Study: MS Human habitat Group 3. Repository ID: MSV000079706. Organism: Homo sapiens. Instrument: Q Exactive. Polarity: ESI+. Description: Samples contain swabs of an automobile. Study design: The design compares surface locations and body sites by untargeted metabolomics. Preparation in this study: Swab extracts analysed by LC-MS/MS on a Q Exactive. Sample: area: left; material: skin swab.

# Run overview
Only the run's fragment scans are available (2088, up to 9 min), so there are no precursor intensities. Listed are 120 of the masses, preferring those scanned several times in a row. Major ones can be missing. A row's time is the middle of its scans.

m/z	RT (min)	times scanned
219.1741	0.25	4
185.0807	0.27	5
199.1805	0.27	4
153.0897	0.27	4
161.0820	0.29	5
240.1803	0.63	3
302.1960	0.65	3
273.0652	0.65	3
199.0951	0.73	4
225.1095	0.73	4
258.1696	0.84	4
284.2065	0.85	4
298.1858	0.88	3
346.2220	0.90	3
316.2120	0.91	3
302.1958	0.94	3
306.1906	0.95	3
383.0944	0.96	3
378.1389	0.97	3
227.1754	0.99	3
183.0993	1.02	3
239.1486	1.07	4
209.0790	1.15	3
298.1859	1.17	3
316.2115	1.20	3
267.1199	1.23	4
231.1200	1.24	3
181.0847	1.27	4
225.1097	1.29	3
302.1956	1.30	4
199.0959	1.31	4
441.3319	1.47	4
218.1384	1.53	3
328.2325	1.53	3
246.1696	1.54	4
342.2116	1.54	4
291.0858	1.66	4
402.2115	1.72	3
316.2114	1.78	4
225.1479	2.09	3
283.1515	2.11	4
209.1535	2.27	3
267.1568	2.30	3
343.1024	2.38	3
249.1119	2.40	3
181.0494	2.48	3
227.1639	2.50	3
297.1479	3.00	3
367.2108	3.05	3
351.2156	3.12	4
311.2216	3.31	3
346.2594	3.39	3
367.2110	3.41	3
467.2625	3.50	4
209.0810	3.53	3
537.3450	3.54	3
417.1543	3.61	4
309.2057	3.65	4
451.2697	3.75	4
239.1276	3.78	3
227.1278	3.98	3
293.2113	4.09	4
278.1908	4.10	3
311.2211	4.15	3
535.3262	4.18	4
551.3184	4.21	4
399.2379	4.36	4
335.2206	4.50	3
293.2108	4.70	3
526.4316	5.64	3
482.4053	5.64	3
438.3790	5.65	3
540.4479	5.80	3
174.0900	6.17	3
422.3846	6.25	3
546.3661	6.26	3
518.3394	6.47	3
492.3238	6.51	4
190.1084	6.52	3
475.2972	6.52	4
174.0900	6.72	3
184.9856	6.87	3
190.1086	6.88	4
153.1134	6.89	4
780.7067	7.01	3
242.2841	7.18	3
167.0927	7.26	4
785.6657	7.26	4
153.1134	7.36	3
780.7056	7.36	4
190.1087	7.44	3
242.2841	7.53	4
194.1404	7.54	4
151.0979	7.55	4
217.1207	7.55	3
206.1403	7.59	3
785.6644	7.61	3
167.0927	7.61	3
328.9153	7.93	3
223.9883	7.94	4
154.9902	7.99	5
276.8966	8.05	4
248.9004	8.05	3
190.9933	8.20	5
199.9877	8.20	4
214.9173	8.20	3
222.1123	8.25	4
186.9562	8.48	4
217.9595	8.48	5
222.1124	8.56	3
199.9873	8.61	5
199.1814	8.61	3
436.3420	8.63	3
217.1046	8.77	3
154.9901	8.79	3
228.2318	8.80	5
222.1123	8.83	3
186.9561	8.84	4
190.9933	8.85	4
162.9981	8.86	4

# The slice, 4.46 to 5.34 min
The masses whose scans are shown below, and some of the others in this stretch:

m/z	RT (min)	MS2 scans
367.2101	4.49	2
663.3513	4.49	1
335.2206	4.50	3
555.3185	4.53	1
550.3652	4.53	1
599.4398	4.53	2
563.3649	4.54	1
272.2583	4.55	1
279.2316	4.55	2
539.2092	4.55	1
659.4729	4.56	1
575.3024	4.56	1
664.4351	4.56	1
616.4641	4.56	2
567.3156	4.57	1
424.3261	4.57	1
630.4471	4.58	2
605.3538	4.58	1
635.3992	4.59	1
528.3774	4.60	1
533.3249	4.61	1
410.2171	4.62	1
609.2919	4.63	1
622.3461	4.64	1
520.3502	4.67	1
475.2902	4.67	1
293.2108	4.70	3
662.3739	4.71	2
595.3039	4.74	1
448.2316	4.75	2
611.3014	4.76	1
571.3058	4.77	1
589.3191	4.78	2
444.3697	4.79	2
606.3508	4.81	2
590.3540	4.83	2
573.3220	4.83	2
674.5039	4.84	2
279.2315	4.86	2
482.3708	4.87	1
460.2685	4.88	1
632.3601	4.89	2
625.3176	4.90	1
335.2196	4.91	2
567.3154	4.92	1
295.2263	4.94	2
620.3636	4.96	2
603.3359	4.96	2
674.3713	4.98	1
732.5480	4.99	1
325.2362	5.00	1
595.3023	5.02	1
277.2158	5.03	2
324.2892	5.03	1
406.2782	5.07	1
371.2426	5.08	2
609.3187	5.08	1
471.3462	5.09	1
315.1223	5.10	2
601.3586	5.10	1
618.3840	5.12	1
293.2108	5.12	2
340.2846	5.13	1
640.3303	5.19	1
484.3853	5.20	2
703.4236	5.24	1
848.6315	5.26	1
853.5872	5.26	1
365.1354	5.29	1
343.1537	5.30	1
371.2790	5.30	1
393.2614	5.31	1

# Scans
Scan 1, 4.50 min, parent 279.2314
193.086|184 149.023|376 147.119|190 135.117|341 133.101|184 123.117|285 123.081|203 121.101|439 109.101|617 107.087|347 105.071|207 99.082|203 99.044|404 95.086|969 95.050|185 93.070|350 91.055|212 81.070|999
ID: Candidate ion formulas, none certain: C18H31O2+ 0.86. If C18H31O2+: assigned ions: 135.117 C10H15+, 123.117 C9H15+, 123.081 C8H11O+, 121.101 C9H13+, 109.101 C8H13+, 99.044 C5H7O2+, 95.086 C7H11+, 95.050 C6H7O+, 93.070 C7H9+, 91.055 C7H7+, 81.070 C6H9+.

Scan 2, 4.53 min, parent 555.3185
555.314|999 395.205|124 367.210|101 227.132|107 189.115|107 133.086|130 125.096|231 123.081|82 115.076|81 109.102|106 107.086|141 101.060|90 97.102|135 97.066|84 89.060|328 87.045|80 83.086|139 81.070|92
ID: Low-mass fragments fit 123.081 C8H11O+, 115.076 C6H11O2+, 109.102 C8H13+, 107.086 C8H11+, 101.060 C5H9O2+, 97.102 C7H13+, 89.060 C4H9O2+, 87.045 C4H7O2+, 83.086 C6H11+, 81.070 C6H9+. Often a marker: 89.060 (polyethylene glycol unit); isomers are possible.

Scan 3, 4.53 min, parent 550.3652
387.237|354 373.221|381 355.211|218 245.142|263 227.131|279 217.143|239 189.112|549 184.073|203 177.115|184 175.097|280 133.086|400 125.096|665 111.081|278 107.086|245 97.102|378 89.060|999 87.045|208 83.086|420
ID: Low-mass fragments fit 111.081 C7H11O+, 107.086 C8H11+, 97.102 C7H13+, 89.060 C4H9O2+, 87.045 C4H7O2+, 83.086 C6H11+. Often a marker: 89.060 (polyethylene glycol unit); isomers are possible.

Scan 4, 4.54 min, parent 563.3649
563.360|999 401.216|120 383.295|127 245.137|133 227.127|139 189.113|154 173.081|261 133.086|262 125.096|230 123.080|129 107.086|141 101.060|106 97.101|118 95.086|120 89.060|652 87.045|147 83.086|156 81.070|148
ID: Low-mass fragments fit 123.080 C8H11O+, 107.086 C8H11+, 101.060 C5H9O2+, 97.101 C7H13+, 95.086 C7H11+, 89.060 C4H9O2+, 87.045 C4H7O2+, 83.086 C6H11+, 81.070 C6H9+. Often a marker: 89.060 (polyethylene glycol unit); isomers are possible.

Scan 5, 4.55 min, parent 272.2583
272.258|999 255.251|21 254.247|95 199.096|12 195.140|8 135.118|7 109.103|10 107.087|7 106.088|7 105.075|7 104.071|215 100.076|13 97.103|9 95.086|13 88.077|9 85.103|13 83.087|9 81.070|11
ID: Ion formula probably C16H34NO2+. This scan alone may not settle the call. Estimated probability 0.78.
Annotated peaks:
81.070: C6H9+
95.086: C7H11+
100.076: C5H10NO+
104.071: C4H10NO2+
254.247: C16H32NO+
272.258: precursor

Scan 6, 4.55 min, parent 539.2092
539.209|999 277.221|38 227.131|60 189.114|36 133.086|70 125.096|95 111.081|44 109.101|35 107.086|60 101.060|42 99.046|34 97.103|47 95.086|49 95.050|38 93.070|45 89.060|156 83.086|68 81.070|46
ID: Likely formula C24H36O12 ([M+Na]+, ion C24H36NaO12+). This ion alone may not settle the call. Estimated probability 0.72.
Annotated peaks:
81.070: C6H9+
83.086: C6H11+
89.060: C4H9O2+
93.070: C7H9+
95.050: C6H7O+
95.086: C7H11+
101.060: C5H9O2+
107.086: C8H11+
109.101: C8H13+
111.081: C7H11O+
539.209: precursor

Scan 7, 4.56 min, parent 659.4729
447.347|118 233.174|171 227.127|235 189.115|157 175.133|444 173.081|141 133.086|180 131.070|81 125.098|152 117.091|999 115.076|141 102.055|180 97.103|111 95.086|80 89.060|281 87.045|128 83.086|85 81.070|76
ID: Low-mass fragments fit 131.070 C6H11O3+, 117.091 C6H13O2+, 115.076 C6H11O2+, 102.055 C4H8NO2+, 95.086 C7H11+, 89.060 C4H9O2+, 87.045 C4H7O2+, 83.086 C6H11+, 81.070 C6H9+. Often a marker: 89.060 (polyethylene glycol unit); isomers are possible.

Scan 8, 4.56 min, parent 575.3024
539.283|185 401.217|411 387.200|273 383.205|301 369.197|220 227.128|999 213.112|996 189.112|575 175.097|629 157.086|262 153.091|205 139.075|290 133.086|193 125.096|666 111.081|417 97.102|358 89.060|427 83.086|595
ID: Ion formula probably C28H47O12+.
Annotated peaks:
83.086: C6H11+
89.060: C4H9O2+
97.102: C7H13+
111.081: C7H11O+
139.075: C8H11O2+
153.091: C9H13O2+
157.086: C8H13O3+
175.097: C8H15O4+
189.112: C9H17O4+
213.112: C11H17O4+
227.128: C12H19O4+
383.205: C20H31O7+
401.217: C20H33O8+

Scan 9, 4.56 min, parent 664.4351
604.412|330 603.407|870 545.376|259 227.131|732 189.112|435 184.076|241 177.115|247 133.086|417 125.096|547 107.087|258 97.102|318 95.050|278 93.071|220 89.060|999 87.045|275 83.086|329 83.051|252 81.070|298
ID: Low-mass fragments fit 97.102 C7H13+, 95.050 C6H7O+, 89.060 C4H9O2+, 83.086 C6H11+, 81.070 C6H9+. Often a marker: 89.060 (polyethylene glycol unit); isomers are possible.

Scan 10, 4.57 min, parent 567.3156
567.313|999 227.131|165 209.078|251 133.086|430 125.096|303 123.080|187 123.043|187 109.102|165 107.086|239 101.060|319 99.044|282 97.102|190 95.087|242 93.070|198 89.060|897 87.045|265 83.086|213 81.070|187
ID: Low-mass fragments fit 123.080 C8H11O+, 109.102 C8H13+, 107.086 C8H11+, 101.060 C5H9O2+, 99.044 C5H7O2+, 97.102 C7H13+, 93.070 C7H9+, 89.060 C4H9O2+, 87.045 C4H7O2+, 83.086 C6H11+, 81.070 C6H9+. Often a marker: 89.060 (polyethylene glycol unit); isomers are possible.

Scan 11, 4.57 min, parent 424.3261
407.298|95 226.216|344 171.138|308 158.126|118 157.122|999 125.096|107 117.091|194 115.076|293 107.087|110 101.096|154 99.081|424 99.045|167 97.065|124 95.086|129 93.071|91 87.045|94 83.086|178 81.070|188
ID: Ion formula probably C21H46NO7+. This scan alone may not settle the call. Estimated probability 0.69.
Annotated peaks:
81.070: C6H9+
83.086: C6H11+
95.086: C7H11+
97.065: C6H9O+
99.045: C5H7O2+
99.081: C6H11O+
101.096: C6H13O+
115.076: C6H11O2+
117.091: C6H13O2+
157.122: C9H17O2+
171.138: C10H19O2+
226.216: C14H28NO+

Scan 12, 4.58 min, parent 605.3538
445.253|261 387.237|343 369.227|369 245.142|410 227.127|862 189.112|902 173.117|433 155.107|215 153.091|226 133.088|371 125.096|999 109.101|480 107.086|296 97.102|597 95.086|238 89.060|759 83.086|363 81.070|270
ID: Ion formula probably C30H53O12+. Estimated probability 0.51.
Annotated peaks:
81.070: C6H9+
83.086: C6H11+
89.060: C4H9O2+
95.086: C7H11+
97.102: C7H13+
107.086: C8H11+
109.101: C8H13+
153.091: C9H13O2+
155.107: C9H15O2+
173.117: C9H17O3+
189.112: C9H17O4+
227.127: C12H19O4+
369.227: C20H33O6+
387.237: C20H35O7+

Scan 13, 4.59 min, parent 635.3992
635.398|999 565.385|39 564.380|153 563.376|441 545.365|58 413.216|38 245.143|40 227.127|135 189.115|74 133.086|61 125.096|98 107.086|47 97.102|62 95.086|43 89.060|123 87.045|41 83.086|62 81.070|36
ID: Ion formula probably C30H60NaO12+. This ion alone may not settle the call. Estimated probability 0.57.
Annotated peaks:
81.070: C6H9+
83.086: C6H11+
87.045: C4H7O2+
89.060: C4H9O2+
95.086: C7H11+
97.102: C7H13+
107.086: C8H11+
227.127: C12H19O4+
545.365: C27H54NaO9+
563.376: C27H56NaO10+
635.398: precursor

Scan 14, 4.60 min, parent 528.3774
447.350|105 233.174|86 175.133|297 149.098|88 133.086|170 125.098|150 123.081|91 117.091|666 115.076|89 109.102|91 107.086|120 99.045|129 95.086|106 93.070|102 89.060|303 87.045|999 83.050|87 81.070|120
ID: Low-mass fragments fit 123.081 C8H11O+, 117.091 C6H13O2+, 115.076 C6H11O2+, 109.102 C8H13+, 107.086 C8H11+, 99.045 C5H7O2+, 95.086 C7H11+, 93.070 C7H9+, 89.060 C4H9O2+, 87.045 C4H7O2+, 83.050 C5H7O+, 81.070 C6H9+. Often a marker: 89.060 (polyethylene glycol unit); isomers are possible.

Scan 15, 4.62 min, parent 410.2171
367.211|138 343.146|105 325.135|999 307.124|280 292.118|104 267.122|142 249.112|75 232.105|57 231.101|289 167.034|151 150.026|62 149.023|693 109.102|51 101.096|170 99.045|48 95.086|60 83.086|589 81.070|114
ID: Reads as metal adduct ion. Estimated probability 0.52.

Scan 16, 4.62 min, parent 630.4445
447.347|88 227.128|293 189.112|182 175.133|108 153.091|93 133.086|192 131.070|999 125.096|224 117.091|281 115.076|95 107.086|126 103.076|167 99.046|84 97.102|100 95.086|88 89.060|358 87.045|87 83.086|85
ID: Low-mass fragments fit 131.070 C6H11O3+, 117.091 C6H13O2+, 115.076 C6H11O2+, 107.086 C8H11+, 103.076 C5H11O2+, 97.102 C7H13+, 95.086 C7H11+, 89.060 C4H9O2+, 87.045 C4H7O2+, 83.086 C6H11+. Often a marker: 89.060 (polyethylene glycol unit); isomers are possible.

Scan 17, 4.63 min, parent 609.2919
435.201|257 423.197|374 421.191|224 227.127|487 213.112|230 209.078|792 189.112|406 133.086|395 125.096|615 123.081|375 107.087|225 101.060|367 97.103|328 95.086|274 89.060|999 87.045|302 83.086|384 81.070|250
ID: Low-mass fragments fit 123.081 C8H11O+, 101.060 C5H9O2+, 95.086 C7H11+, 89.060 C4H9O2+, 87.045 C4H7O2+, 83.086 C6H11+, 81.070 C6H9+. Often a marker: 89.060 (polyethylene glycol unit); isomers are possible.

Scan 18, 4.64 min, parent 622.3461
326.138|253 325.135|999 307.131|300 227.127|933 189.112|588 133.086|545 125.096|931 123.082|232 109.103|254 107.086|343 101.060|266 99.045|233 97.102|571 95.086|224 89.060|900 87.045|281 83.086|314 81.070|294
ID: Low-mass fragments fit 107.086 C8H11+, 101.060 C5H9O2+, 99.045 C5H7O2+, 97.102 C7H13+, 95.086 C7H11+, 89.060 C4H9O2+, 87.045 C4H7O2+, 83.086 C6H11+, 81.070 C6H9+. Often a marker: 89.060 (polyethylene glycol unit); isomers are possible.

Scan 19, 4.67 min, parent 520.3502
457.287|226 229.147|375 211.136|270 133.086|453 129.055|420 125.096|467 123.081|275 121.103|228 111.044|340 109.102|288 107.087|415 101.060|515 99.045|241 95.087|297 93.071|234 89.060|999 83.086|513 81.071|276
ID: Low-mass fragments fit 129.055 C6H9O3+, 123.081 C8H11O+, 111.044 C6H7O2+, 109.102 C8H13+, 101.060 C5H9O2+, 99.045 C5H7O2+, 89.060 C4H9O2+, 83.086 C6H11+, 81.071 C6H9+. Often a marker: 89.060 (polyethylene glycol unit); isomers are possible.

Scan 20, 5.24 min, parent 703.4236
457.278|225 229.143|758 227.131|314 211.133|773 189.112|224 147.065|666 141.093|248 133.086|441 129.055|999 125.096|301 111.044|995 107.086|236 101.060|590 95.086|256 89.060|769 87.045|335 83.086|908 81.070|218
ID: Candidate ion formulas, none certain: C40H63O8S+ 0.21; C36H63O13+ 0.10. Low-mass fragments fit 129.055 C6H9O3+, 111.044 C6H7O2+, 107.086 C8H11+, 101.060 C5H9O2+, 95.086 C7H11+, 89.060 C4H9O2+, 87.045 C4H7O2+, 83.086 C6H11+, 81.070 C6H9+. Often a marker: 89.060 (polyethylene glycol unit); isomers are possible.

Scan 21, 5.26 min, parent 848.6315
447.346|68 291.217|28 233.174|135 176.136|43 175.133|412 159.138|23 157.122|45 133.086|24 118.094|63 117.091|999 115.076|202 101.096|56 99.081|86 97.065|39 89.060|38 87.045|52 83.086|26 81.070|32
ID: Likely CC(O)COC(C)COC(C)COC(C)COC(C)COC(C)COC(C)COC(C)COC(C)COC(C)COC(C)COC(C)COC(C)COC(C)CO (C42H86O15, [M+NH4]+). Estimated probability 0.78. Class: Organooxygen compounds.
Annotated peaks:
87.045: C4H7O2+
99.081: C6H11O+
101.096: C6H13O+
115.076: C6H11O2+
117.091: C6H13O2+
157.122: C9H17O2+
175.133: C9H19O3+
233.174: C12H25O4+
447.346: C28H47O4+
Possible structures for C42H86O15 [M+NH4]+ (probability):
CC(O)COC(C)COC(C)COC(C)COC(C)COC(C)COC(C)COC(C)COC(C)COC(C)COC(C)COC(C)COC(C)COC(C)CO, p=0.78
something else, p=0.22

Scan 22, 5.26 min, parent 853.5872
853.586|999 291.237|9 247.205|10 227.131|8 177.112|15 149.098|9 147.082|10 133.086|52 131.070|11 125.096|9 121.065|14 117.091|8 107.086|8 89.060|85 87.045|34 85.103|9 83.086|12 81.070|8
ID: Elutes with scan 21, and the two masses fit one molecule, C42H86O15, as [M+NH4]+ there and [M+Na]+ here. [M+Na]+ of C42H86O15; best candidate, uncertain: CC(O)COC(C)COC(C)COC(C)COC(C)COC(C)COC(C)COC(C)COC(C)COC(C)COC(C)COC(C)COC(C)COC(C)CO. This ion alone may not settle the call. Estimated probability 0.54.
Annotated peaks:
81.070: C6H9+
83.086: C6H11+
87.045: C4H7O2+
89.060: C4H9O2+
107.086: C8H11+
117.091: C6H13O2+
121.065: C8H9O+
131.070: C6H11O3+
177.112: C8H17O4+
247.205: C17H27O+
853.586: precursor

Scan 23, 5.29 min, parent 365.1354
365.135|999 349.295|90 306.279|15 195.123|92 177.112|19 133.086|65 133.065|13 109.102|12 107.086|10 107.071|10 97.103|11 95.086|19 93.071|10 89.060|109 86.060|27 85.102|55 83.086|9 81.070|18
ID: Tentatively Di(propylene glycol) dibenzoate, CC(COCC(C)OC(=O)c1ccccc1)OC(=O)c1ccccc1 or a related isomer (C20H22O5, [M+Na]+). Estimated probability 0.55.
Annotated peaks:
81.070: C6H9+
83.086: C6H11+
85.102: C6H13+
95.086: C7H11+
107.071: C4H11O3+
107.086: C8H11+
109.102: C8H13+
133.065: C9H9O+
365.135: precursor
Possible structures for C20H22O5 [M+Na]+ (probability):
Di(propylene glycol) dibenzoate, CC(COCC(C)OC(=O)c1ccccc1)OC(=O)c1ccccc1, p=0.12
3-(3-benzoyloxypropoxy)propyl benzoate, O=C(OCCCOCCCOC(=O)c1ccccc1)c1ccccc1, p=0.05
something else, p=0.83

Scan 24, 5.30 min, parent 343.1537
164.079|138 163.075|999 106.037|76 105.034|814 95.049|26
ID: Appears at about the same time as scan 23, and together they fit one molecule, C20H22O5, as [M+Na]+ there and [M+H]+ here. [M+H]+ of C20H22O5; best candidate, uncertain: Di(propylene glycol) dibenzoate, CC(COCC(C)OC(=O)c1ccccc1)OC(=O)c1ccccc1. Estimated probability 0.61. Class: Benzene and substituted derivatives.
Annotated peaks:
105.034: C7H5O+
163.075: C10H11O2+
Possible structures for C20H22O5 [M+H]+ (probability):
Di(propylene glycol) dibenzoate, CC(COCC(C)OC(=O)c1ccccc1)OC(=O)c1ccccc1, p=0.61
2-(2-benzoyloxypropoxy)propyl benzoate, CC(COC(=O)c1ccccc1)OCC(C)OC(=O)c1ccccc1, p=0.11
3-(3-benzoyloxypropoxy)propyl benzoate, O=C(OCCCOCCCOC(=O)c1ccccc1)c1ccccc1, p=0.10
2-(1-benzoyloxypropan-2-yloxy)propyl benzoate, CC(COC(=O)c1ccccc1)OC(C)COC(=O)c1ccccc1, p=0.09
something else, p=0.09

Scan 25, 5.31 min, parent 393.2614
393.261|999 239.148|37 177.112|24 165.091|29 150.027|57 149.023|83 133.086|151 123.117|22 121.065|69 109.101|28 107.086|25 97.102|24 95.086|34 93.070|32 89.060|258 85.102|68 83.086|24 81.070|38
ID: Tentatively the lipid MG 18:2;O (C21H38O5, [M+Na]+). This ion alone may not settle the call. Estimated probability 0.64.
Annotated peaks:
81.070: C6H9+
83.086: C6H11+
85.102: C6H13+
93.070: C7H9+
95.086: C7H11+
97.102: C7H13+
107.086: C8H11+
109.101: C8H13+
121.065: C8H9O+
123.117: C9H15+
165.091: C10H13O2+
393.261: precursor

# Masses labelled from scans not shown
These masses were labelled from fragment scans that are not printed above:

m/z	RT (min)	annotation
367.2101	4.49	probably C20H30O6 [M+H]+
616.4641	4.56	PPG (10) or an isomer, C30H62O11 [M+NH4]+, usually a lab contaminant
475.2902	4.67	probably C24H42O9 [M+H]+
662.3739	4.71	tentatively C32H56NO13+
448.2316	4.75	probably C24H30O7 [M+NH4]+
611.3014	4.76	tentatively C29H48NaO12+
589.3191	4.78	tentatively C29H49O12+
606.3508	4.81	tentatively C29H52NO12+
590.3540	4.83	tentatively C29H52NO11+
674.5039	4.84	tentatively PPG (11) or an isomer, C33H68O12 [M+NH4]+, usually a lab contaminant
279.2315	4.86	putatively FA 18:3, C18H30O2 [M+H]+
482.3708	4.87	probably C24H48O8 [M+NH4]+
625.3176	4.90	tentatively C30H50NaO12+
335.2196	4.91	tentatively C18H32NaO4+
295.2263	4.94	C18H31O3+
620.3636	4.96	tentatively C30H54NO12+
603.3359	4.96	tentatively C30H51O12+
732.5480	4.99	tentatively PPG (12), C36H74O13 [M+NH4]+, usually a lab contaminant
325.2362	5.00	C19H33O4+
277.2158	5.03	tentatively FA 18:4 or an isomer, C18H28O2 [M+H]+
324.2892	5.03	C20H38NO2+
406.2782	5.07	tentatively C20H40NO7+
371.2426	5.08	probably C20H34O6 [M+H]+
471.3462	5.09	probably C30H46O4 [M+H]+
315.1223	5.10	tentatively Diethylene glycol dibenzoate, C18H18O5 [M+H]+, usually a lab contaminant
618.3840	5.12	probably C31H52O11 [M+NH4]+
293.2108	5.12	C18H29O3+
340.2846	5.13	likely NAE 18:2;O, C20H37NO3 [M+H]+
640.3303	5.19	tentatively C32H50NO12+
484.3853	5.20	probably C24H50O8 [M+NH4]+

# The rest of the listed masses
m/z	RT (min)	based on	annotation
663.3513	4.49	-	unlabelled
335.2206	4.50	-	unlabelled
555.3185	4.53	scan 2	unlabelled
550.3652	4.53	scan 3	unlabelled
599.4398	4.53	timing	probably [M+H]+ of the molecule that gives 616.4641 (PPG (10) or an isomer), usually a lab contaminant
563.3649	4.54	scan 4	unlabelled
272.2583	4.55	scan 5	tentatively C16H34NO2+
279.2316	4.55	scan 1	unlabelled
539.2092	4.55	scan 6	probably C24H36O12 [M+Na]+
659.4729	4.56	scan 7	unlabelled
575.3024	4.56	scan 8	tentatively C28H47O12+
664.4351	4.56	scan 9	unlabelled
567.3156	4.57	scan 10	unlabelled
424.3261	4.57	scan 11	tentatively C21H46NO7+
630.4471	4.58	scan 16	unlabelled
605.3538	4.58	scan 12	tentatively C30H53O12+
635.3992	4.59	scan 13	tentatively C30H60NaO12+
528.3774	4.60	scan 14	unlabelled
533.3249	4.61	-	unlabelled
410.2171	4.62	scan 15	probably a metal adduct ion
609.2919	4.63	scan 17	unlabelled
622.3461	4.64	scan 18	unlabelled
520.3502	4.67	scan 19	unlabelled
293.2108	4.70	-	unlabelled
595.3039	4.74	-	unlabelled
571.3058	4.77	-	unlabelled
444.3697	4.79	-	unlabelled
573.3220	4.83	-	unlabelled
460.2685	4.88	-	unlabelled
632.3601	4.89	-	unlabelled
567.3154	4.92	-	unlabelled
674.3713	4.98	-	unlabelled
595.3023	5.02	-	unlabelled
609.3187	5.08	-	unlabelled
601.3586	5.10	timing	probably [M+H]+ of the molecule that gives 618.3840 (C31H52O11)
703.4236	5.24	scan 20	unlabelled
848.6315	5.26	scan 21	likely CC(O)COC(C)COC(C)COC(C)COC(C)COC(C)COC(C)COC(C)COC(C)COC(C)COC(C)COC(C)COC(C)COC(C)CO, C42H86O15 [M+NH4]+, usually a lab contaminant
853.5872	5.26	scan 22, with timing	probably [M+Na]+ of the molecule that gives 848.6315 (C42H86O15), usually a lab contaminant
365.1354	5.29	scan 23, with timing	probably [M+Na]+ of the molecule that gives 343.1537 (tentatively Di(propylene glycol) dibenzoate), usually a lab contaminant
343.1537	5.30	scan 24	tentatively Di(propylene glycol) dibenzoate, C20H22O5 [M+H]+, usually a lab contaminant
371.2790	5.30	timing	probably [M+H]+ of the molecule that gives 393.2614 (tentatively MG 18:2;O)
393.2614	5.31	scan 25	tentatively MG 18:2;O, C21H38O5 [M+Na]+

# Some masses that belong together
- At 4.56 min, 2 masses probably come from one molecule, PPG (10) or an isomer (C30H62O11), usually a lab contaminant: 616.4641 [M+NH4]+ and 599.4398 [M+H]+.
- At 5.12 min, 2 masses probably come from one molecule, C31H52O11: 618.3840 [M+NH4]+ and 601.3586 [M+H]+.
- At 5.26 min, 2 masses probably come from one molecule, likely CC(O)COC(C)COC(C)COC(C)COC(C)COC(C)COC(C)COC(C)COC(C)COC(C)COC(C)COC(C)COC(C)COC(C)CO (C42H86O15), usually a lab contaminant: 848.6315 [M+NH4]+ and 853.5872 [M+Na]+.
- At 5.30 min, 2 masses probably come from one molecule, tentatively Di(propylene glycol) dibenzoate (C20H22O5), usually a lab contaminant: 343.1537 [M+H]+ and 365.1354 [M+Na]+.
- At 5.31 min, 2 masses probably come from one molecule, tentatively MG 18:2;O (C21H38O5): 393.2614 [M+Na]+ and 371.2790 [M+H]+.